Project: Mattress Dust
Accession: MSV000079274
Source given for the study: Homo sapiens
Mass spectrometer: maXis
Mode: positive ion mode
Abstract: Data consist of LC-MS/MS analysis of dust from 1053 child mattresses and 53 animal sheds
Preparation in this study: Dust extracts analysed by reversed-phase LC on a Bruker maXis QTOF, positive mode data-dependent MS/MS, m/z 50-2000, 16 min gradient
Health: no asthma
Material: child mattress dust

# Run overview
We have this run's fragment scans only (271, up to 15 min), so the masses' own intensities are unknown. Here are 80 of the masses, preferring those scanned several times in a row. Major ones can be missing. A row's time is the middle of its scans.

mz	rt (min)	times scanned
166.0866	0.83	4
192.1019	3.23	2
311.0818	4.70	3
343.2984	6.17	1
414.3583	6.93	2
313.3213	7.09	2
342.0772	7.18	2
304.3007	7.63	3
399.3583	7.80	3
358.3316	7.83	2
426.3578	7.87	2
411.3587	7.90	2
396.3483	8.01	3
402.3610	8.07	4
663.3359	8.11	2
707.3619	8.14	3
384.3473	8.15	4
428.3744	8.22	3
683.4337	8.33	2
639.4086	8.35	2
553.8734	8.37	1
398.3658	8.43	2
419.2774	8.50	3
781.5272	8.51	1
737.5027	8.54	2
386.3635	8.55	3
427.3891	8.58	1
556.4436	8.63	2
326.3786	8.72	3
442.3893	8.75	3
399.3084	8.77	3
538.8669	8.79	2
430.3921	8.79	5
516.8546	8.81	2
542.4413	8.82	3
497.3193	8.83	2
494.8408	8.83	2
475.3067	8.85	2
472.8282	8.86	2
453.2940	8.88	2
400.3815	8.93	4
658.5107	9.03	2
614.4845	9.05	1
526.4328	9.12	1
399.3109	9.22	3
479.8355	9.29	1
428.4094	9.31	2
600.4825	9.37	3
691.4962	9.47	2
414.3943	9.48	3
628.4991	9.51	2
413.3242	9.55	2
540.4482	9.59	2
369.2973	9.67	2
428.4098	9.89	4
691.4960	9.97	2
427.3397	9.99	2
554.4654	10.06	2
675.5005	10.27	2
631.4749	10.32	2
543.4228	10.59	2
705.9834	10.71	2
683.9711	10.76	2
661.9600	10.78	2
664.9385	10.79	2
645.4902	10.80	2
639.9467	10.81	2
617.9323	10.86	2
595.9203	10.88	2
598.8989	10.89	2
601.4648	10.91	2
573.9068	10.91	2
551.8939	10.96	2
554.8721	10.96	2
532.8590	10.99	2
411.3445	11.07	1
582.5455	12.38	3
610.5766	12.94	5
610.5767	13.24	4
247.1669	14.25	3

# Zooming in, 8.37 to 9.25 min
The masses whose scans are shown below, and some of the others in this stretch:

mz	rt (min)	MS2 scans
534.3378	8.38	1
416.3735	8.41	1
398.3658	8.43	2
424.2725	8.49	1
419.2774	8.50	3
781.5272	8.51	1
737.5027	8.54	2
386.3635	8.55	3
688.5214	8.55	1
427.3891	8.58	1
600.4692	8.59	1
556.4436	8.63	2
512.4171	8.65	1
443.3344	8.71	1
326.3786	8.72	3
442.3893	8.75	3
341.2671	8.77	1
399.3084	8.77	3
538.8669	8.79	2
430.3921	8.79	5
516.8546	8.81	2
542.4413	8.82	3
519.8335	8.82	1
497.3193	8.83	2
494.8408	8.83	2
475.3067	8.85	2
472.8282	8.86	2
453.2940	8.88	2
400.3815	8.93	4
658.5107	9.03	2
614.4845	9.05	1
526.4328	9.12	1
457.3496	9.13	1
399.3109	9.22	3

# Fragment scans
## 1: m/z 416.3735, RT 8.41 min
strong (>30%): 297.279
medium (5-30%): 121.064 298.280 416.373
Composition C24H50NO4+; not identified further. This scan alone may not settle the call. (p = 0.97).
Peak assignments:
  121.064 = C8H9O+
  297.279 = C19H37O2+
  416.373 = C24H50NO4+ (precursor)

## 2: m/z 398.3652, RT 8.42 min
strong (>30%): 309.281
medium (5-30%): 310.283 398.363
Tentatively CCCCCCCCC=CCCCCCCCC(=O)OCC[N+](C)(C)CCO or a related isomer (C24H48NO3, [M]+). (p = 0.58). Likely class: Fatty Acyls.
Peak assignments:
  309.281 = C20H37O2+ (loss of C4H11NO)
  398.363 = C24H48NO3+ (precursor)

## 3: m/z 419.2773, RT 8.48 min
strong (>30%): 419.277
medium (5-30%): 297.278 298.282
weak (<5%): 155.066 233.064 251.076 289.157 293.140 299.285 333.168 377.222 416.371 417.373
Ion formula probably C23H40NaO5+. This ion alone may not settle the call. (p = 0.65).
Peak assignments:
  155.066 = C6H12NaO3+
  297.278 = C19H37O2+
  333.168 = C17H26NaO5+ (loss of C6H14)
  419.277 = C23H40NaO5+ (precursor)

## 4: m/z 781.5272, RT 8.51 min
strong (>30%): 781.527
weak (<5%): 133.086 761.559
Tentatively CCCCCCCCCCCCOCCOCCOCCOCCOCCOCCOCCOCCOCCOCCOCCOCCOCCO or a related isomer (C38H78O14, [M+Na]+). (p = 0.51). Likely class: Organooxygen compounds. This ion alone may not settle the call.
Peak assignments:
  133.086 = C6H13O3+
  781.527 = C38H78NaO14+ (precursor)

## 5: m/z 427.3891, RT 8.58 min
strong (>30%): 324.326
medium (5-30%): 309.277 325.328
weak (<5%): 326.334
Tentatively carboxymethyl-dimethyl-[3-(octadecanoylamino)propyl]azanium, CCCCCCCCCCCCCCCCCC(=O)NCCC[N+](C)(C)CC(=O)[O-] or a related isomer (C25H50N2O3, [M+H]+). (p = 0.68).
Peak assignments:
  309.277 = C20H37O2+
  324.326 = C21H42NO+

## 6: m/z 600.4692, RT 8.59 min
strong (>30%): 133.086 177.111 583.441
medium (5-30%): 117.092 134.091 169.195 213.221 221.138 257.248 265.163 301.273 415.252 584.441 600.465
Tentatively Polidocanol, CCCCCCCCCCCCOCCOCCOCCOCCOCCOCCOCCOCCOCCO or a related isomer (C30H62O10, [M+NH4]+). (p = 0.58). Likely class: Organooxygen compounds.
Peak assignments:
  117.092 = C6H13O2+
  133.086 = C6H13O3+
  169.195 = C12H25+
  213.221 = C14H29O+
  221.138 = C10H21O5+
  257.248 = C16H33O2+
  265.163 = C12H25O6+
  301.273 = C18H37O3+
  415.252 = C18H39O10+
  583.441 = C30H63O10+ (loss of NH3)
  584.441 = C29H62NO10+ (loss of CH4)
  600.465 = C30H66NO10+ (precursor)

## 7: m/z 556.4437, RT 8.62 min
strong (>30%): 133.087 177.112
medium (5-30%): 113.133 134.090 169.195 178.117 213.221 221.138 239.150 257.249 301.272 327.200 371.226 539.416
Tentatively Octaethylene glycol monododecyl ether, CCCCCCCCCCCCOCCOCCOCCOCCOCCOCCOCCOCCO or a related isomer (C28H58O9, [M+NH4]+). (p = 0.60). Likely class: Organooxygen compounds.
Peak assignments:
  113.133 = C8H17+
  133.087 = C6H13O3+
  169.195 = C12H25+
  213.221 = C14H29O+
  221.138 = C10H21O5+
  239.150 = C10H23O6+
  257.249 = C16H33O2+
  301.272 = C18H37O3+
  327.200 = C14H31O8+
  371.226 = C16H35O9+
  539.416 = C28H59O9+ (loss of NH3)

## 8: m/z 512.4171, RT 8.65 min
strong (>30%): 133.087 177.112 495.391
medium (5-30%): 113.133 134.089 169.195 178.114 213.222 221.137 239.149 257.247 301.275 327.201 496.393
Tentatively Dodecylheptaglycol, CCCCCCCCCCCCOCCOCCOCCOCCOCCOCCOCCO or a related isomer (C26H54O8, [M+NH4]+). (p = 0.63). Likely class: Organooxygen compounds.
Peak assignments:
  113.133 = C8H17+
  133.087 = C6H13O3+
  169.195 = C12H25+
  213.222 = C14H29O+
  221.137 = C10H21O5+
  239.149 = C10H23O6+
  257.247 = C16H33O2+
  327.201 = C14H31O8+
  495.391 = C26H55O8+ (loss of NH3)

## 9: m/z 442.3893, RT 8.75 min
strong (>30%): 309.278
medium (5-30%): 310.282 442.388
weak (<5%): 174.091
Ion formula probably C26H52NO4+. This scan alone may not settle the call. (p = 0.87).
Peak assignments:
  309.278 = C20H37O2+
  442.388 = C26H52NO4+ (precursor)

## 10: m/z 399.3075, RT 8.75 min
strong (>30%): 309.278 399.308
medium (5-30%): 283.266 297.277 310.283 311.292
Formula candidates: C23H43O5+, score 0.44.

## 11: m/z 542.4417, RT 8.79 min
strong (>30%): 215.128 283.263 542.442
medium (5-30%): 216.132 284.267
Ion formula probably C31H60NO6+. (p = 0.67).
Candidates for C31H60NO6 [M]+, with the chance of each:
  CCCCCCCCCCCCCCCC(=O)OCC[N+](C)(C)CCOC(=O)CCCCCCCC(=O)O (in silico), p=15%
  something else, p=85%
Peak assignments:
  215.128 = C11H19O4+
  283.263 = C18H35O2+
  542.442 = C31H60NO6+ (precursor)

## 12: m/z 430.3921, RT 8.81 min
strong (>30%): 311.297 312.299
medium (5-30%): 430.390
Tentatively bis(2-hydroxyethyl)-methyl-(2-octadecanoyloxyethyl)azanium, CCCCCCCCCCCCCCCCCC(=O)OCC[N+](C)(CCO)CCO or a related isomer (C25H52NO4, [M]+). (p = 0.62).
Peak assignments:
  311.297 = C20H39O2+
  430.390 = C25H52NO4+ (precursor)

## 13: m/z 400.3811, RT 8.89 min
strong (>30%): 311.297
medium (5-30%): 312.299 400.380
Tentatively 2-hydroxyethyl-dimethyl-(2-octadecanoyloxyethyl)azanium, CCCCCCCCCCCCCCCCCC(=O)OCC[N+](C)(C)CCO or a related isomer (C24H50NO3, [M]+). (p = 0.59).
Peak assignments:
  311.297 = C20H39O2+ (loss of C4H11NO)
  400.380 = C24H50NO3+ (precursor)

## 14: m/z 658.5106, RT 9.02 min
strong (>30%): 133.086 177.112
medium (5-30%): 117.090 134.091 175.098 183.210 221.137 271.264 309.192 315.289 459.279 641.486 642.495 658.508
Tentatively C13-Alcohol-10-ethoxylate, CCCCCCCCCCCCCOCCOCCOCCOCCOCCOCCOCCOCCOCCOCCO or a related isomer (C33H68O11, [M+NH4]+). (p = 0.52). Likely class: Organooxygen compounds.
Candidates for C33H68O11 [M+NH4]+, with the chance of each:
  C13-Alcohol-10-ethoxylate, CCCCCCCCCCCCCOCCOCCOCCOCCOCCOCCOCCOCCOCCOCCO, p=41%
  CC(C)CCCCCCCCCCOCCOCCOCCOCCOCCOCCOCCOCCOCCOCCO, p=4%
  something else, p=55%
Peak assignments:
  117.090 = C6H13O2+
  133.086 = C6H13O3+
  175.098 = C8H15O4+
  183.210 = C13H27+
  221.137 = C10H21O5+
  271.264 = C17H35O2+
  309.192 = C14H29O7+
  315.289 = C19H39O3+
  459.279 = C20H43O11+
  641.486 = C33H69O11+ (loss of NH3)
  658.508 = C33H72NO11+ (precursor)

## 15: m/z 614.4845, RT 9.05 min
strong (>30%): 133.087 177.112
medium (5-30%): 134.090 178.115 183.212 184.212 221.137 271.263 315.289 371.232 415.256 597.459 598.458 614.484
Tentatively CCCCCCCCCCCCCOCCOCCOCCOCCOCCOCCOCCOCCOCCO or a related isomer (C31H64O10, [M+NH4]+). (p = 0.50). Likely class: Organooxygen compounds.
Candidates for C31H64O10 [M+NH4]+, with the chance of each:
  CCCCCCCCCCCCCOCCOCCOCCOCCOCCOCCOCCOCCOCCO, p=37%
  CC(C)CCCCCCCCCCOCCOCCOCCOCCOCCOCCOCCOCCOCCO, p=6%
  CCCCCCCCCCC(C)COCCOCCOCCOCCOCCOCCOCCOCCOCCO, p=4%
  something else, p=53%
Peak assignments:
  133.087 = C6H13O3+
  183.212 = C13H27+
  221.137 = C10H21O5+
  271.263 = C17H35O2+
  315.289 = C19H39O3+
  371.232 = C16H35O9+
  415.256 = C18H39O10+
  597.459 = C31H65O10+ (loss of NH3)
  598.458 = C30H64NO10+ (loss of CH4)
  614.484 = C31H68NO10+ (precursor)

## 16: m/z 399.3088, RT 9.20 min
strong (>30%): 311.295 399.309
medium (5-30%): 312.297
Tentatively 2-[2-[2-(2-tridecan-7-yloxyethoxy)ethoxy]ethoxy]ethanol, CCCCCCC(CCCCCC)OCCOCCOCCOCCO or a related isomer (C21H44O5, [M+Na]+). (p = 0.52). Likely class: Organooxygen compounds. This ion alone may not settle the call.
Peak assignments:
  311.295 = C20H39O2+
  399.309 = C21H44NaO5+ (precursor)

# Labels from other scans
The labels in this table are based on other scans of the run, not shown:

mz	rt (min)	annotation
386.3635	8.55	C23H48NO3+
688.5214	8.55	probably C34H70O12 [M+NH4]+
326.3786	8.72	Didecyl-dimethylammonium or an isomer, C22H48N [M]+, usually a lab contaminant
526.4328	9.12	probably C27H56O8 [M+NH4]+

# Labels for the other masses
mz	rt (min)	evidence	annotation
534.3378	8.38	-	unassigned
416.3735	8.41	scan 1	probably C24H50NO4+
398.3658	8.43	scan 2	tentatively CCCCCCCCC=CCCCCCCCC(=O)OCC[N+](C)(C)CCO or an isomer, C24H48NO3 [M]+, usually a lab contaminant
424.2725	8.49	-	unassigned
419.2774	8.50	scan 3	tentatively C23H40NaO5+
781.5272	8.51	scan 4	tentatively CCCCCCCCCCCCOCCOCCOCCOCCOCCOCCOCCOCCOCCOCCOCCOCCOCCO or an isomer, C38H78O14 [M+Na]+, usually a lab contaminant
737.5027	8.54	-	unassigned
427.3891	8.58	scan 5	tentatively carboxymethyl-dimethyl-[3-(octadecanoylamino)propyl]azanium or an isomer, C25H50N2O3 [M+H]+, usually a lab contaminant
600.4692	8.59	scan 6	tentatively Polidocanol or an isomer, C30H62O10 [M+NH4]+, usually a lab contaminant
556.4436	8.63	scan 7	tentatively Octaethylene glycol monododecyl ether or an isomer, C28H58O9 [M+NH4]+, usually a lab contaminant
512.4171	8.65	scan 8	tentatively Dodecylheptaglycol or an isomer, C26H54O8 [M+NH4]+, usually a lab contaminant
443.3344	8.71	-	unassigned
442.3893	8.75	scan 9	tentatively C26H52NO4+
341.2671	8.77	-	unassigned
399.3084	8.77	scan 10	unassigned
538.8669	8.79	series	probably an ethoxylated polymer, in a series 44.026 Da apart in neutral mass
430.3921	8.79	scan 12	tentatively bis(2-hydroxyethyl)-methyl-(2-octadecanoyloxyethyl)azanium or an isomer, C25H52NO4 [M]+, usually a lab contaminant
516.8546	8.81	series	probably an ethoxylated polymer, in a series 44.026 Da apart in neutral mass
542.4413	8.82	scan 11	tentatively C31H60NO6+
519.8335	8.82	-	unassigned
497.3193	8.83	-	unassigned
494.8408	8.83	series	probably an ethoxylated polymer, in a series 44.026 Da apart in neutral mass
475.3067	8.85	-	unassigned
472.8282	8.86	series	probably an ethoxylated polymer, in a series 44.026 Da apart in neutral mass
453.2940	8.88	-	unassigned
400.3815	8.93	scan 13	tentatively 2-hydroxyethyl-dimethyl-(2-octadecanoyloxyethyl)azanium or an isomer, C24H50NO3 [M]+, usually a lab contaminant
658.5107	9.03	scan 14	tentatively C13-Alcohol-10-ethoxylate or an isomer, C33H68O11 [M+NH4]+, usually a lab contaminant
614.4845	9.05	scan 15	tentatively CCCCCCCCCCCCCOCCOCCOCCOCCOCCOCCOCCOCCOCCO or an isomer, C31H64O10 [M+NH4]+, usually a lab contaminant
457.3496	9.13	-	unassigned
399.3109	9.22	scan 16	tentatively 2-[2-[2-(2-tridecan-7-yloxyethoxy)ethoxy]ethoxy]ethanol or an isomer, C21H44O5 [M+Na]+, usually a lab contaminant